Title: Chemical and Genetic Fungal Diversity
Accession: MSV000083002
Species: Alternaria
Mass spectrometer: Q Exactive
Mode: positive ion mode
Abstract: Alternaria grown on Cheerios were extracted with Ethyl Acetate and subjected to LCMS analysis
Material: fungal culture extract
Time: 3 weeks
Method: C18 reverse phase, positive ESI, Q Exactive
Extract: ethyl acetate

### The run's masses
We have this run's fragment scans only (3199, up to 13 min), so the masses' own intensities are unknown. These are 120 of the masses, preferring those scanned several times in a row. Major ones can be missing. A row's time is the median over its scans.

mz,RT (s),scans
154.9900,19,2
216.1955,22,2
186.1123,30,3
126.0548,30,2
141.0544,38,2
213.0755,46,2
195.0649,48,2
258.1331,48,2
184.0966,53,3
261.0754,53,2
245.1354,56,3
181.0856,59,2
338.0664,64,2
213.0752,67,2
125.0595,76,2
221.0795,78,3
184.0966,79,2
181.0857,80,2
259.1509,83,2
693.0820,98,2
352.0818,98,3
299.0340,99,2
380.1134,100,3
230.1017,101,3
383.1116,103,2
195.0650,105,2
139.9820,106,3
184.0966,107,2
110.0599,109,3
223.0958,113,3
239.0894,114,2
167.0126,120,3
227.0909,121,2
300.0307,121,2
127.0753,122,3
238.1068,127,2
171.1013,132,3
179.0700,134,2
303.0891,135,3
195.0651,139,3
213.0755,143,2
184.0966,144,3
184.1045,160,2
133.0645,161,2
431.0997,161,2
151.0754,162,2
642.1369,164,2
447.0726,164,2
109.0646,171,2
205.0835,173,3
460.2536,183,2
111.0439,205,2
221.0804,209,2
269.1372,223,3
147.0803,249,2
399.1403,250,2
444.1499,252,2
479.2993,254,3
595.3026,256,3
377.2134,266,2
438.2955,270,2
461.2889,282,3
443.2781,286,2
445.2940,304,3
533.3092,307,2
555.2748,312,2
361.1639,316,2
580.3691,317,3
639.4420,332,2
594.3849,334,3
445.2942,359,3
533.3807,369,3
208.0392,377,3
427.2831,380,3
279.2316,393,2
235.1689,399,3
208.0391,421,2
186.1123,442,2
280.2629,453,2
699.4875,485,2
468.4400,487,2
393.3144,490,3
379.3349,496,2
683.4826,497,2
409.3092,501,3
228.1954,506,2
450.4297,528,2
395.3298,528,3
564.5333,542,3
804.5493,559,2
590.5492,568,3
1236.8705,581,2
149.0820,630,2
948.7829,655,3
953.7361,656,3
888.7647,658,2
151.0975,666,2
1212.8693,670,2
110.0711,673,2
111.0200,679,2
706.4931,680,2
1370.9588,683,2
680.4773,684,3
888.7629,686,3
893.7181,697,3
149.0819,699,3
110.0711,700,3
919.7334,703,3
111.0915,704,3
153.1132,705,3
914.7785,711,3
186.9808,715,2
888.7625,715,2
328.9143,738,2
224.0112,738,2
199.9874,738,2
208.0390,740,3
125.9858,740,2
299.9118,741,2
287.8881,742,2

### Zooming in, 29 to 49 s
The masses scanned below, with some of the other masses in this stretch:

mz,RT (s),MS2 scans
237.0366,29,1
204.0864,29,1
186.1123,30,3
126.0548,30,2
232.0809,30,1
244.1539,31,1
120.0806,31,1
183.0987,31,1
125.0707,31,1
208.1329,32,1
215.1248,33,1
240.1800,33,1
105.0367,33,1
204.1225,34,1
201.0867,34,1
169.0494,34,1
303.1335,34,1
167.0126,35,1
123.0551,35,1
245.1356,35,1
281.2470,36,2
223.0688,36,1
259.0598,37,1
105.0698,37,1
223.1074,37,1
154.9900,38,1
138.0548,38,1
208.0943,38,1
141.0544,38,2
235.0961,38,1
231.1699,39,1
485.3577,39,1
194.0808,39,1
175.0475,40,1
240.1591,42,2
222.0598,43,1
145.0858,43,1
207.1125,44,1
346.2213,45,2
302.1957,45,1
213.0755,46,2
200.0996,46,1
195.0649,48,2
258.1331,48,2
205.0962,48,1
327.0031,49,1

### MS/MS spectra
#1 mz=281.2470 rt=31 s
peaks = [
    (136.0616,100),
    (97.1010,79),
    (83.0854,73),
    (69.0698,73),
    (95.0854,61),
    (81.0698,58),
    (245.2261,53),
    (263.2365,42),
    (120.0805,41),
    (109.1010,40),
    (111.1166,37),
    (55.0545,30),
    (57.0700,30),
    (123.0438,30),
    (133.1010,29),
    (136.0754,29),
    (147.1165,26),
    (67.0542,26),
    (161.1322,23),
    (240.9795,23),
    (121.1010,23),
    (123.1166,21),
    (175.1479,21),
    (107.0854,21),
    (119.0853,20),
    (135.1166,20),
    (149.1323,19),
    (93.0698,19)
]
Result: Neutral losses: H2O to 263.2365, 2 H2O to 245.2261. Low-mass fragments fit 149.1323 C11H17+, 135.1166 C10H15+, 123.1166 C9H15+, 121.1010 C9H13+, 111.1166 C8H15+, 109.1010 C8H13+, 107.0854 C8H11+, 97.1010 C7H13+, 95.0854 C7H11+, 93.0698 C7H9+, 83.0854 C6H11+, 81.0698 C6H9+, 69.0698 C5H9+, 67.0542 C5H7+, 57.0700 C4H9+, 55.0545 C4H7+.

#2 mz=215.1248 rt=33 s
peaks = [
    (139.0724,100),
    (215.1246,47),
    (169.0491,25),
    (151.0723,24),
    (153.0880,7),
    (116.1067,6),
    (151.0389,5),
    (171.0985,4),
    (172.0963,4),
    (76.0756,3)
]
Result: Tentatively 2-N,4-N-bis(methoxymethyl)-1,3,5-triazine-2,4,6-triamine, COCNc1nc(N)nc(NCOC)n1 (C7H14N6O2, [M+H]+). Likely class: Triazines.
Structure candidates for C7H14N6O2 [M+H]+, most likely first:
  2-N,4-N-bis(methoxymethyl)-1,3,5-triazine-2,4,6-triamine, COCNc1nc(N)nc(NCOC)n1: 0.64
  2-N,2-N-bis(methoxymethyl)-1,3,5-triazine-2,4,6-triamine, COCN(COC)c1nc(N)nc(N)n1: 0.10
  not listed: 0.26

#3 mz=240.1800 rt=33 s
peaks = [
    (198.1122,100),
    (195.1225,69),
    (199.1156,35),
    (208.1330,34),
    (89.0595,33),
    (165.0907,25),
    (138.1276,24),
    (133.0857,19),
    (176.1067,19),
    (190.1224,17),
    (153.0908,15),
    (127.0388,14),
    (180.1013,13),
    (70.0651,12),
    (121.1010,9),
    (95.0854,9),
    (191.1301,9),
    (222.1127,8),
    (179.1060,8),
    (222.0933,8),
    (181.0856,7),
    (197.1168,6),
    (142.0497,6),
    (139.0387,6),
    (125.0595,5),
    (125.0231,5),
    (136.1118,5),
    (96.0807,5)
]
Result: Best ion formula, uncertain: C10H26NO5+. This scan alone may not settle the call. Much of the strong signal is not assigned to this ion.

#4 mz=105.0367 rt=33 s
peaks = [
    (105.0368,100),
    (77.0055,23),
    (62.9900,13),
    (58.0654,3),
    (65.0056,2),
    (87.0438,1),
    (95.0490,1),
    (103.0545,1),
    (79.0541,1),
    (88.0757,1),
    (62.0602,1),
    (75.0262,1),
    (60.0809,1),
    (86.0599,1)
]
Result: Likely formula C4H8OS ([M+H]+, ion C4H9OS+).
Structure candidates for C4H8OS [M+H]+, most likely first:
  tetrahydrothiophene 1-oxide, O=S1CCCC1: 0.26
  not listed: 0.74
Assigned peaks:
  105.0368 = C4H9OS+ precursor
  77.0055 = C2H5OS+ loss of C2H4
  75.0262 = C3H7S+ loss of CH2O
  65.0056 = CH5OS+ loss of C3H4
  62.9900 = CH3OS+ loss of C3H6

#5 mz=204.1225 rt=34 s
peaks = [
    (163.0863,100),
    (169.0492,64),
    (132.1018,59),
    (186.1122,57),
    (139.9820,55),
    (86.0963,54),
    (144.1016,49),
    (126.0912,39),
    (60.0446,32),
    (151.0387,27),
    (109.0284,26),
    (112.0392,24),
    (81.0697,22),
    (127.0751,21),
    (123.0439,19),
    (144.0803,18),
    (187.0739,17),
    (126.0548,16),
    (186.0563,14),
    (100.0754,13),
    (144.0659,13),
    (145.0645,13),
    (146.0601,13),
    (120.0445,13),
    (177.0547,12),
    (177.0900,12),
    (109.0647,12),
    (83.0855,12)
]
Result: Best ion formula, uncertain: C9H18NO4+.
Assigned peaks:
  186.1122 = C9H16NO3+ loss of H2O
  144.1016 = C7H14NO2+ loss of C2H4O2
  144.0659 = C6H10NO3+ loss of C3H8O
  132.1018 = C6H14NO2+ loss of C3H4O2
  127.0751 = C7H11O2+ loss of C2H7NO2
  126.0912 = C7H12NO+ loss of C2H6O3
  126.0548 = C6H8NO2+
  123.0439 = C7H7O2+
  120.0445 = C7H6NO+
  112.0392 = C5H6NO2+
  109.0647 = C7H9O+
  109.0284 = C6H5O2+
  100.0754 = C5H10NO+ loss of C4H8O3
  86.0963 = C5H12N+ loss of C4H6O4
  83.0855 = C6H11+ loss of C3H7NO4
  81.0697 = C6H9+ loss of C3H9NO4
  60.0446 = C2H6NO+ loss of C7H12O3

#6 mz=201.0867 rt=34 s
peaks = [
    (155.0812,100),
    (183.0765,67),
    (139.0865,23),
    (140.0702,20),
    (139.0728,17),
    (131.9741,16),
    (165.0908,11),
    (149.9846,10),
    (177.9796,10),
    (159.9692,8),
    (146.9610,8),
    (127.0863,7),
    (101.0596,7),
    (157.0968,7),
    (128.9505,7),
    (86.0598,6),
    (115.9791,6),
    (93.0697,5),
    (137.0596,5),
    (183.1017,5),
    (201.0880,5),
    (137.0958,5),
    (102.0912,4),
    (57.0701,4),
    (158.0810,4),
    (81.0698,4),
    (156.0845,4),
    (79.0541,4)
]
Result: Likely formula C8H12N2O4 ([M+H]+, ion C8H13N2O4+).
Assigned peaks:
  201.0880 = C8H13N2O4+ precursor
  183.0765 = C8H11N2O3+ loss of H2O
  157.0968 = C7H13N2O2+ loss of CO2
  155.0812 = C7H11N2O2+ loss of CH2O2
  140.0702 = C7H10NO2+ loss of CH3NO2
  139.0865 = C7H11N2O+ loss of CH2O3
  127.0863 = C6H11N2O+ loss of C2H2O3
  102.0912 = C5H12NO+ loss of C3HNO3
  101.0596 = C5H9O2+ loss of C3H4N2O2
  93.0697 = C7H9+ loss of CH4N2O4
  86.0598 = C4H8NO+ loss of C4H5NO3
  57.0701 = C4H9+ loss of C4H4N2O4

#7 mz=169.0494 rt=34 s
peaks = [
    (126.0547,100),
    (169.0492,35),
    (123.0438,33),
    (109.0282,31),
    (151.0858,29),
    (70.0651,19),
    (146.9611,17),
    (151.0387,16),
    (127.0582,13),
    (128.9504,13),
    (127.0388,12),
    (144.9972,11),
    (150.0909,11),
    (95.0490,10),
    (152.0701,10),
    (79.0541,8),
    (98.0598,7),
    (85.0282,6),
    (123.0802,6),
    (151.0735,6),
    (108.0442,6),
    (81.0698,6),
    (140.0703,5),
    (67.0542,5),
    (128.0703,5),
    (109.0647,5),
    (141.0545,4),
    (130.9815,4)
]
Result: Neutral losses: H2O to 151.0387, C2H2O to 127.0388, CH2O2 to 123.0438, C2H4O2 to 109.0282. Low-mass fragments fit 127.0388 C6H7O3+, 123.0438 C7H7O2+, 109.0282 C6H5O2+, 108.0442 C6H6NO+, 95.0490 C6H7O+, 85.0282 C4H5O2+, 81.0698 C6H9+, 79.0541 C6H7+, 67.0542 C5H7+.

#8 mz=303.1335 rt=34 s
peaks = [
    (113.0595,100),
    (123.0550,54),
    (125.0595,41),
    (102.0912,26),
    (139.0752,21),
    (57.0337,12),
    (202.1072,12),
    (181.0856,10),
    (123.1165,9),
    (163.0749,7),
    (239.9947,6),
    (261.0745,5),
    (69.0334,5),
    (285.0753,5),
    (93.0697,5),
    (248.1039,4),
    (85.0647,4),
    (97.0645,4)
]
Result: Best ion formula, uncertain: C16H19N2O4+. This scan alone may not settle the call.
Assigned peaks:
  181.0856 = C10H13O3+ loss of C6H6N2O
  163.0749 = C10H11O2+ loss of C6H8N2O2
  139.0752 = C8H11O2+ loss of C8H8N2O2
  125.0595 = C7H9O2+ loss of C9H10N2O2
  123.1165 = C9H15+ loss of C7H4N2O4
  123.0550 = C6H7N2O+ loss of C10H12O3
  113.0595 = C6H9O2+ loss of C10H10N2O2
  102.0912 = C5H12NO+
  93.0697 = C7H9+
  69.0334 = C4H5O+
  57.0337 = C3H5O+

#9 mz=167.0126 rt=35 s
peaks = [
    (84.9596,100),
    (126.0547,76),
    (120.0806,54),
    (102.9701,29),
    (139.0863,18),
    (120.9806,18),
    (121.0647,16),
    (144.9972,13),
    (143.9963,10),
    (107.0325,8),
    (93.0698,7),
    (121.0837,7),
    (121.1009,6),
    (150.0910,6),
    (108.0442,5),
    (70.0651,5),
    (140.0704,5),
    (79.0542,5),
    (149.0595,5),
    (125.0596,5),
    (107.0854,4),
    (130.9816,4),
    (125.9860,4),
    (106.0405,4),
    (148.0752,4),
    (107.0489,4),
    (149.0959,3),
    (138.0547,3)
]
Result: Probably not a sample metabolite as such: calcium adduct ion, CaC5H7N2O2+. This scan alone may not settle the call.

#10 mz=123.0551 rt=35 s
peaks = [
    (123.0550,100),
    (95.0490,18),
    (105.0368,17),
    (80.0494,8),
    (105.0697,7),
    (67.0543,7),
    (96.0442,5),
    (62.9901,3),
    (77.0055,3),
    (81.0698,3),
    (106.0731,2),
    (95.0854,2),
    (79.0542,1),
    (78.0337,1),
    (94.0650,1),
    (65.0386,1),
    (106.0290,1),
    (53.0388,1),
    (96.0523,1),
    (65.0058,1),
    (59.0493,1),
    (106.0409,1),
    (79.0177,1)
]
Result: The ion is C6H7N2O+.

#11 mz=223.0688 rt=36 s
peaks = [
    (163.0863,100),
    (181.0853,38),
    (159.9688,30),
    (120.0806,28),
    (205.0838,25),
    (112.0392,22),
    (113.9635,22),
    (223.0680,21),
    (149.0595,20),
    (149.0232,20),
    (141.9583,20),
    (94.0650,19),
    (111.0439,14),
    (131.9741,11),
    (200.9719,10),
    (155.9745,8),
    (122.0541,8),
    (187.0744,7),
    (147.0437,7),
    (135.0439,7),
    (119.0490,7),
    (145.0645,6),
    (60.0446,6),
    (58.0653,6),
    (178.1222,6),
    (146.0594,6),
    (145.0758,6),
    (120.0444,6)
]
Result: Comes out with scan 6, and together they fit one molecule, C8H12N2O4, as [M+H]+ there and [M+Na]+ here. So this ion is probably C8H12N2NaO4+.

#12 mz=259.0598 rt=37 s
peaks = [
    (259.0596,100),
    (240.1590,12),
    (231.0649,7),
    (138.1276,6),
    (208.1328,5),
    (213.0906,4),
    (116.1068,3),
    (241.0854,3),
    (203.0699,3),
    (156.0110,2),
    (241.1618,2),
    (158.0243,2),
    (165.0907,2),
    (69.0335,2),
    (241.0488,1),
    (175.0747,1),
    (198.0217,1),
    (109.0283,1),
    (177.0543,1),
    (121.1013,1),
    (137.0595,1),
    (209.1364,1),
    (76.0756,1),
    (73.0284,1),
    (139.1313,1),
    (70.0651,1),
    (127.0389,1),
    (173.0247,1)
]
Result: Best ion formula, uncertain: C14H11O5+.

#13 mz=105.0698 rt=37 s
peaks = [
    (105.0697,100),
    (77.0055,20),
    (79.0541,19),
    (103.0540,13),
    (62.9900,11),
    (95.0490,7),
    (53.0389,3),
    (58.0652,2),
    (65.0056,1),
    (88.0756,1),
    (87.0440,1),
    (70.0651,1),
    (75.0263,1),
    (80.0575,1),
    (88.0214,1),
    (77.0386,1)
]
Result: The ion is C8H9+. This scan alone may not settle the call.

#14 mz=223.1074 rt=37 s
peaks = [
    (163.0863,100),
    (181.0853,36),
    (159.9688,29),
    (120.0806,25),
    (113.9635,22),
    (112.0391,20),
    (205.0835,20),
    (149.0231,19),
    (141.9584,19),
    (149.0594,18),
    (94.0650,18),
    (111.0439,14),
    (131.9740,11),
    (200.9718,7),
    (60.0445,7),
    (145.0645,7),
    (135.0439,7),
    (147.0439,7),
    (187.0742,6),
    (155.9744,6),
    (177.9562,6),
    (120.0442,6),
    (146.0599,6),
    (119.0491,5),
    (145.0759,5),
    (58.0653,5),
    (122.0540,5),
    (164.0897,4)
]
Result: Best ion formula, uncertain: C11H15N2O3+.
Assigned peaks:
  181.0853 = C10H13O3+ loss of CH2N2
  163.0863 = C9H11N2O+ loss of C2H4O2
  149.0594 = C9H9O2+ loss of C2H6N2O
  149.0231 = C8H5O3+ loss of C3H10N2
  147.0439 = C9H7O2+ loss of C2H8N2O
  146.0599 = C9H8NO+ loss of C2H7NO2
  145.0759 = C9H9N2+ loss of C2H6O3
  145.0645 = C10H9O+ loss of CH6N2O2
  135.0439 = C8H7O2+ loss of C3H8N2O
  120.0806 = C8H10N+ loss of C3H5NO3
  120.0442 = C7H6NO+ loss of C4H9NO2
  119.0491 = C8H7O+ loss of C3H8N2O2
  112.0391 = C5H6NO2+ loss of C6H9NO
  111.0439 = C6H7O2+ loss of C5H8N2O
  94.0650 = C6H8N+ loss of C5H7NO3
  60.0445 = C2H6NO+ loss of C9H9NO2
  58.0653 = C3H8N+ loss of C8H7NO3

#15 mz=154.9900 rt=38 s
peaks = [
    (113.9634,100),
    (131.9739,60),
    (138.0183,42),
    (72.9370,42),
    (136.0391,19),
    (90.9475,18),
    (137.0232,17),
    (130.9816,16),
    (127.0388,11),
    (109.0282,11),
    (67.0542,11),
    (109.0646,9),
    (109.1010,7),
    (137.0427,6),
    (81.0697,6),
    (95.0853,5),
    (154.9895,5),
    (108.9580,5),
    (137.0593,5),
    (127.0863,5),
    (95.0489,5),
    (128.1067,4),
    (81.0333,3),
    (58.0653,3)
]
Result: Probably not a sample metabolite as such: iron adduct ion, FeC4H7N2O+.

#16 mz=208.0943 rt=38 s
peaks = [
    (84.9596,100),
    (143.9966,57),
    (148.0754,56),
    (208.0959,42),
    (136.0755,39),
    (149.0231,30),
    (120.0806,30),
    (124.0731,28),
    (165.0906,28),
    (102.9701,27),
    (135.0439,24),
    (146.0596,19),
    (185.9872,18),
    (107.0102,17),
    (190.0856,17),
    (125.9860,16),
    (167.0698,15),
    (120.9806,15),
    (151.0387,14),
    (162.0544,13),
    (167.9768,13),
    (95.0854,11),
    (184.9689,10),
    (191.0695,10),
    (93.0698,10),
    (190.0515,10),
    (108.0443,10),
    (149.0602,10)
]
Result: The ion is C9H15NNaO3+. Another ion of the same compound would help confirm this.

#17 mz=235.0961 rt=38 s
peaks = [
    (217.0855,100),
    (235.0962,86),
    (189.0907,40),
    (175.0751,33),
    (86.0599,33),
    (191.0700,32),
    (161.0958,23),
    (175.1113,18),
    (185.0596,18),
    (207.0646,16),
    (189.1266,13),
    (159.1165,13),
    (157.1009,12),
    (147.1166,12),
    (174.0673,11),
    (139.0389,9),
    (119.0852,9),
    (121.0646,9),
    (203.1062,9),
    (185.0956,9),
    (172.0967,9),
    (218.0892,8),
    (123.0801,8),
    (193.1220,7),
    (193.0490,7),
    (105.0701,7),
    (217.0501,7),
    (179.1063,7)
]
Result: Likely formula C13H14O4 ([M+H]+, ion C13H15O4+).
Assigned peaks:
  235.0962 = C13H15O4+ precursor
  217.0855 = C13H13O3+ loss of H2O
  207.0646 = C11H11O4+ loss of C2H4
  193.0490 = C10H9O4+ loss of C3H6
  191.0700 = C11H11O3+ loss of C2H4O
  189.0907 = C12H13O2+ loss of CH2O2
  185.0596 = C12H9O2+
  179.1063 = C11H15O2+ loss of C2O2
  175.0751 = C11H11O2+ loss of C2H4O2
  174.0673 = C11H10O2+•
  161.0958 = C11H13O+ loss of C2H2O3
  157.1009 = C12H13+ loss of CH2O4
  147.1166 = C11H15+ loss of C2O4
  139.0389 = C7H7O3+ loss of C6H8O
  123.0801 = C8H11O+ loss of C5H4O3
  121.0646 = C8H9O+ loss of C5H6O3
  119.0852 = C9H11+ loss of C4H4O4
  105.0701 = C8H9+ loss of C5H6O4

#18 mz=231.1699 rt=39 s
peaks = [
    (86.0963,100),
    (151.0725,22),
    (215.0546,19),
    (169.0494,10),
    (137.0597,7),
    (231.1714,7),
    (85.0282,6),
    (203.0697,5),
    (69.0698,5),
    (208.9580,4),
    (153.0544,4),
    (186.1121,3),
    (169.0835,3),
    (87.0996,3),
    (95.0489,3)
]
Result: Likely formula C11H22N2O3 ([M+H]+, ion C11H23N2O3+). Likely class: Carboxylic acids and derivatives.
Structure candidates for C11H22N2O3 [M+H]+, most likely first:
  H-Ile-Val-OH, CCC(C)C(N)C(=O)NC(C(=O)O)C(C)C: 0.06
  Leucylvaline, CC(C)CC(N)C(=O)NC(C(=O)O)C(C)C: 0.04
  not listed: 0.90
Assigned peaks:
  231.1714 = C11H23N2O3+ precursor
  86.0963 = C5H12N+ loss of C6H11NO3
  85.0282 = C4H5O2+ loss of C7H18N2O
  69.0698 = C5H9+ loss of C6H14N2O3

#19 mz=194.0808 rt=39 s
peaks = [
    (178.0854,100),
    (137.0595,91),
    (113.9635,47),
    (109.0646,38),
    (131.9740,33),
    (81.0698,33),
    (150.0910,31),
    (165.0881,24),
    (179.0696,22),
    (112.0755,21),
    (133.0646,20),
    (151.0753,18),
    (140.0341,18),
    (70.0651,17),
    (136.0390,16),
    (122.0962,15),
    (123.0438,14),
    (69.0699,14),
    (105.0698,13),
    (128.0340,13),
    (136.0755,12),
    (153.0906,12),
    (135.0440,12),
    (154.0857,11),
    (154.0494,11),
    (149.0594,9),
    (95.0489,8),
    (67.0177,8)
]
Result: The ion is C10H12NO3+.
Assigned peaks:
  154.0494 = C7H8NO3+ loss of C3H4
  151.0753 = C9H11O2+ loss of HNCO
  150.0910 = C9H12NO+ loss of CO2
  149.0594 = C9H9O2+ loss of CH3NO
  140.0341 = C6H6NO3+ loss of C4H6
  137.0595 = C8H9O2+ loss of C2H3NO
  136.0755 = C8H10NO+ loss of C2H2O2
  136.0390 = C7H6NO2+ loss of C3H6O
  135.0440 = C8H7O2+ loss of C2H5NO
  133.0646 = C9H9O+ loss of CH3NO2
  128.0340 = C5H6NO3+ loss of C5H6
  123.0438 = C7H7O2+ loss of C3H5NO
  122.0962 = C8H12N+ loss of C2O3
  112.0755 = C6H10NO+ loss of C4H2O2
  109.0646 = C7H9O+ loss of C3H3NO2
  105.0698 = C8H9+ loss of C2H3NO3
  95.0489 = C6H7O+ loss of C4H5NO2
  81.0698 = C6H9+ loss of C4H3NO3
  70.0651 = C4H8N+ loss of C6H4O3
  69.0699 = C5H9+ loss of C5H3NO3
  67.0177 = C4H3O+ loss of C6H9NO2

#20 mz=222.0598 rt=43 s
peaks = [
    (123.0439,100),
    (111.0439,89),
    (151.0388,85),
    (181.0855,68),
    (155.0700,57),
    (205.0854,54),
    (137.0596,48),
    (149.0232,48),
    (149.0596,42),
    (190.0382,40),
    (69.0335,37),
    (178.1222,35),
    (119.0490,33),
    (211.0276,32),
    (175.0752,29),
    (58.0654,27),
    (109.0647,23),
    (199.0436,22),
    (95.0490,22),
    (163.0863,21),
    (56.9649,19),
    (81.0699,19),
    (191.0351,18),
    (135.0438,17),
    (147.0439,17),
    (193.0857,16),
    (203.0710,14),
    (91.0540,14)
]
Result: Low-mass fragments fit 155.0700 C8H11O3+, 137.0596 C8H9O2+, 123.0439 C7H7O2+, 111.0439 C6H7O2+, 109.0647 C7H9O+, 95.0490 C6H7O+, 91.0540 C7H7+, 81.0699 C6H9+, 69.0335 C4H5O+, 58.0654 C3H8N+.

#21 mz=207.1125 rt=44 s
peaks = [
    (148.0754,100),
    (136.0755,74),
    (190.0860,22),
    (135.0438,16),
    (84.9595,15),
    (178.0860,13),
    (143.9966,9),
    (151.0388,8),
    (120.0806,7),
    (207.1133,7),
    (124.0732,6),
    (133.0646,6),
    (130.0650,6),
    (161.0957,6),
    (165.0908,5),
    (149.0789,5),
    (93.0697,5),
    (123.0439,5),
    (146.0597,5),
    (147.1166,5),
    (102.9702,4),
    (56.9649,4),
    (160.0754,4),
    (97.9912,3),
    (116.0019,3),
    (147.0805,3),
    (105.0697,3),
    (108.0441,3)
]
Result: Likely formula C11H14N2O2 ([M+H]+, ion C11H15N2O2+).
Assigned peaks:
  207.1133 = C11H15N2O2+ precursor
  190.0860 = C11H12NO2+ loss of NH3
  178.0860 = C10H12NO2+ loss of CH3N
  165.0908 = C10H13O2+ loss of CH2N2
  148.0754 = C9H10NO+ loss of C2H5NO
  146.0597 = C9H8NO+ loss of C2H7NO
  136.0755 = C8H10NO+ loss of C3H5NO
  135.0438 = C8H7O2+ loss of C3H8N2
  133.0646 = C9H9O+ loss of C2H6N2O
  130.0650 = C9H8N+ loss of C2H7NO2
  123.0439 = C7H7O2+ loss of C4H8N2
  120.0806 = C8H10N+ loss of C3H5NO2
  93.0697 = C7H9+ loss of C4H6N2O2

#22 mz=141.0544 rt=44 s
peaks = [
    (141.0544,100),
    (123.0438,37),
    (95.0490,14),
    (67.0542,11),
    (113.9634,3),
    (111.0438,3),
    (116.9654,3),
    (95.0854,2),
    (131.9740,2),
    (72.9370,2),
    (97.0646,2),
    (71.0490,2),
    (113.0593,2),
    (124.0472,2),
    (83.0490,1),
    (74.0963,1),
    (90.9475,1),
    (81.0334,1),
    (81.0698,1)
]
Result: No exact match. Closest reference: 3,4-dihydroxyphenylglycol, OCC(O)c1ccc(O)c(O)c1 ([M+H-H2O]+ 153.0546), shifted by -12.0000 (-C). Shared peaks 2, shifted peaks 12. That gives C7H9O3+. The link is tentative.
Assigned peaks:
  141.0544 = C7H9O3+ precursor
  123.0438 = C7H7O2+ loss of H2O
  113.0593 = C6H9O2+ loss of CO
  111.0438 = C6H7O2+ loss of CH2O
  97.0646 = C6H9O+ loss of CO2
  95.0490 = C6H7O+ loss of CH2O2
  83.0490 = C5H7O+ loss of C2H2O2
  81.0334 = C5H5O+ loss of C2H4O2
  71.0490 = C4H7O+ loss of C3H2O2
  67.0542 = C5H7+ loss of C2H2O3

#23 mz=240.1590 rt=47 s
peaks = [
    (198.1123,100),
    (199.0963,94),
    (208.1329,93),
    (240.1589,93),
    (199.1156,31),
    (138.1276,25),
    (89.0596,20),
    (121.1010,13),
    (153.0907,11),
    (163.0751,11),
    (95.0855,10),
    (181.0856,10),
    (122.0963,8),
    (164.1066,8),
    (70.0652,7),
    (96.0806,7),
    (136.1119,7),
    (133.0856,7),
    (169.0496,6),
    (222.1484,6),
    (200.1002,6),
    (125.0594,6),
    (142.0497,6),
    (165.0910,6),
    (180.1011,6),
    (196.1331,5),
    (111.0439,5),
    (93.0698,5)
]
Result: Likely formula C13H21NO3 ([M+H]+, ion C13H22NO3+).
Assigned peaks:
  240.1589 = C13H22NO3+ precursor
  222.1484 = C13H20NO2+ loss of H2O
  208.1329 = C12H18NO2+ loss of CH4O
  198.1123 = C10H16NO3+ loss of C3H6
  196.1331 = C11H18NO2+ loss of C2H4O
  181.0856 = C10H13O3+ loss of C3H9N
  180.1011 = C10H14NO2+ loss of C3H8O
  165.0910 = C10H13O2+ loss of C3H9NO
  164.1066 = C10H14NO+ loss of C3H8O2
  163.0751 = C10H11O2+
  153.0907 = C9H13O2+ loss of C4H9NO
  142.0497 = C6H8NO3+ loss of C7H14
  138.1276 = C9H16N+ loss of C4H6O3
  136.1119 = C9H14N+ loss of C4H8O3
  125.0594 = C7H9O2+ loss of C6H13NO
  122.0963 = C8H12N+ loss of C5H10O3
  121.1010 = C9H13+ loss of C4H9NO3
  111.0439 = C6H7O2+ loss of C7H15NO
  96.0806 = C6H10N+ loss of C7H12O3
  95.0855 = C7H11+ loss of C6H11NO3
  93.0698 = C7H9+ loss of C6H13NO3
  70.0652 = C4H8N+ loss of C9H14O3

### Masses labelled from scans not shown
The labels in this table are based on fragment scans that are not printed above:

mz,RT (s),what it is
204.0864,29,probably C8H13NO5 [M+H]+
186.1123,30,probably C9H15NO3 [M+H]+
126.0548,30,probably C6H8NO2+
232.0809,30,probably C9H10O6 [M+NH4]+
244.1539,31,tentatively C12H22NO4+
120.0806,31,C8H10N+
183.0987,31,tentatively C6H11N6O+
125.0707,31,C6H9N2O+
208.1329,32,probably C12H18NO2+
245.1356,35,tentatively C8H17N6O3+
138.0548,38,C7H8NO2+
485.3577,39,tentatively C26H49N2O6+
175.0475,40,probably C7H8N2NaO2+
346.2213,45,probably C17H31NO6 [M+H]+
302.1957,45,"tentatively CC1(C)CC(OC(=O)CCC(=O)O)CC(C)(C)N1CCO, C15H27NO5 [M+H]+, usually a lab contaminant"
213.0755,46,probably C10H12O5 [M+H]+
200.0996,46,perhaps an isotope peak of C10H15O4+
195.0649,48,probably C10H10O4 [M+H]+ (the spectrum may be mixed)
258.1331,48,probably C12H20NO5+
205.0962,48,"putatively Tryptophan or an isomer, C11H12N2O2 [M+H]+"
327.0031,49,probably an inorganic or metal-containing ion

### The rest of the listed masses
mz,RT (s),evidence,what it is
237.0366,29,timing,probably [M+Na]+ of the molecule that gives 232.0809 (C9H10O6)
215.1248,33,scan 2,"tentatively 2-N,4-N-bis(methoxymethyl)-1,3,5-triazine-2,4,6-triamine, C7H14N6O2 [M+H]+, usually a lab contaminant"
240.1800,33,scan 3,tentatively C10H26NO5+ (the spectrum may be mixed)
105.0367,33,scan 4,probably C4H8OS [M+H]+
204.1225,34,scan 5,tentatively C9H18NO4+
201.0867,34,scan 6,probably C8H12N2O4 [M+H]+
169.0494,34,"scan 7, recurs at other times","not assigned (perhaps background, or a peak's tail)"
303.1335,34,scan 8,tentatively C16H19N2O4+
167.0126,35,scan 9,probably a calcium adduct ion
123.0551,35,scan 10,probably C6H7N2O+
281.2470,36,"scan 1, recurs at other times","not assigned (perhaps background, or a peak's tail)"
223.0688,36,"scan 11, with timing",probably [M+Na]+ of the molecule that gives 201.0867 (C8H12N2O4)
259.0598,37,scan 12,tentatively C14H11O5+
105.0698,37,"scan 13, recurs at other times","probably C8H9+ (perhaps background, or a peak's tail)"
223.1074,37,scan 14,tentatively C11H15N2O3+
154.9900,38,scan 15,probably an iron adduct ion
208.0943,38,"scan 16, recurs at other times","probably C9H15NNaO3+ (perhaps background, or a peak's tail)"
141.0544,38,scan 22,C7H9O3+
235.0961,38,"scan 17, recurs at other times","probably C13H14O4 [M+H]+ (perhaps background, or a peak's tail)"
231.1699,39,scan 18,probably C11H22N2O3 [M+H]+
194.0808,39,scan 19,C10H12NO3+
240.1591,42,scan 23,probably C13H21NO3 [M+H]+
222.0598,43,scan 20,not assigned
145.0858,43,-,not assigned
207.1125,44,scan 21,probably C11H14N2O2 [M+H]+

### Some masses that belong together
- At 30 s, 2 masses probably come from one molecule, C9H10O6: 232.0809 [M+NH4]+ and 237.0366 [M+Na]+.
- At 34 s, 2 masses probably come from one molecule, C8H12N2O4: 201.0867 [M+H]+ and 223.0688 [M+Na]+.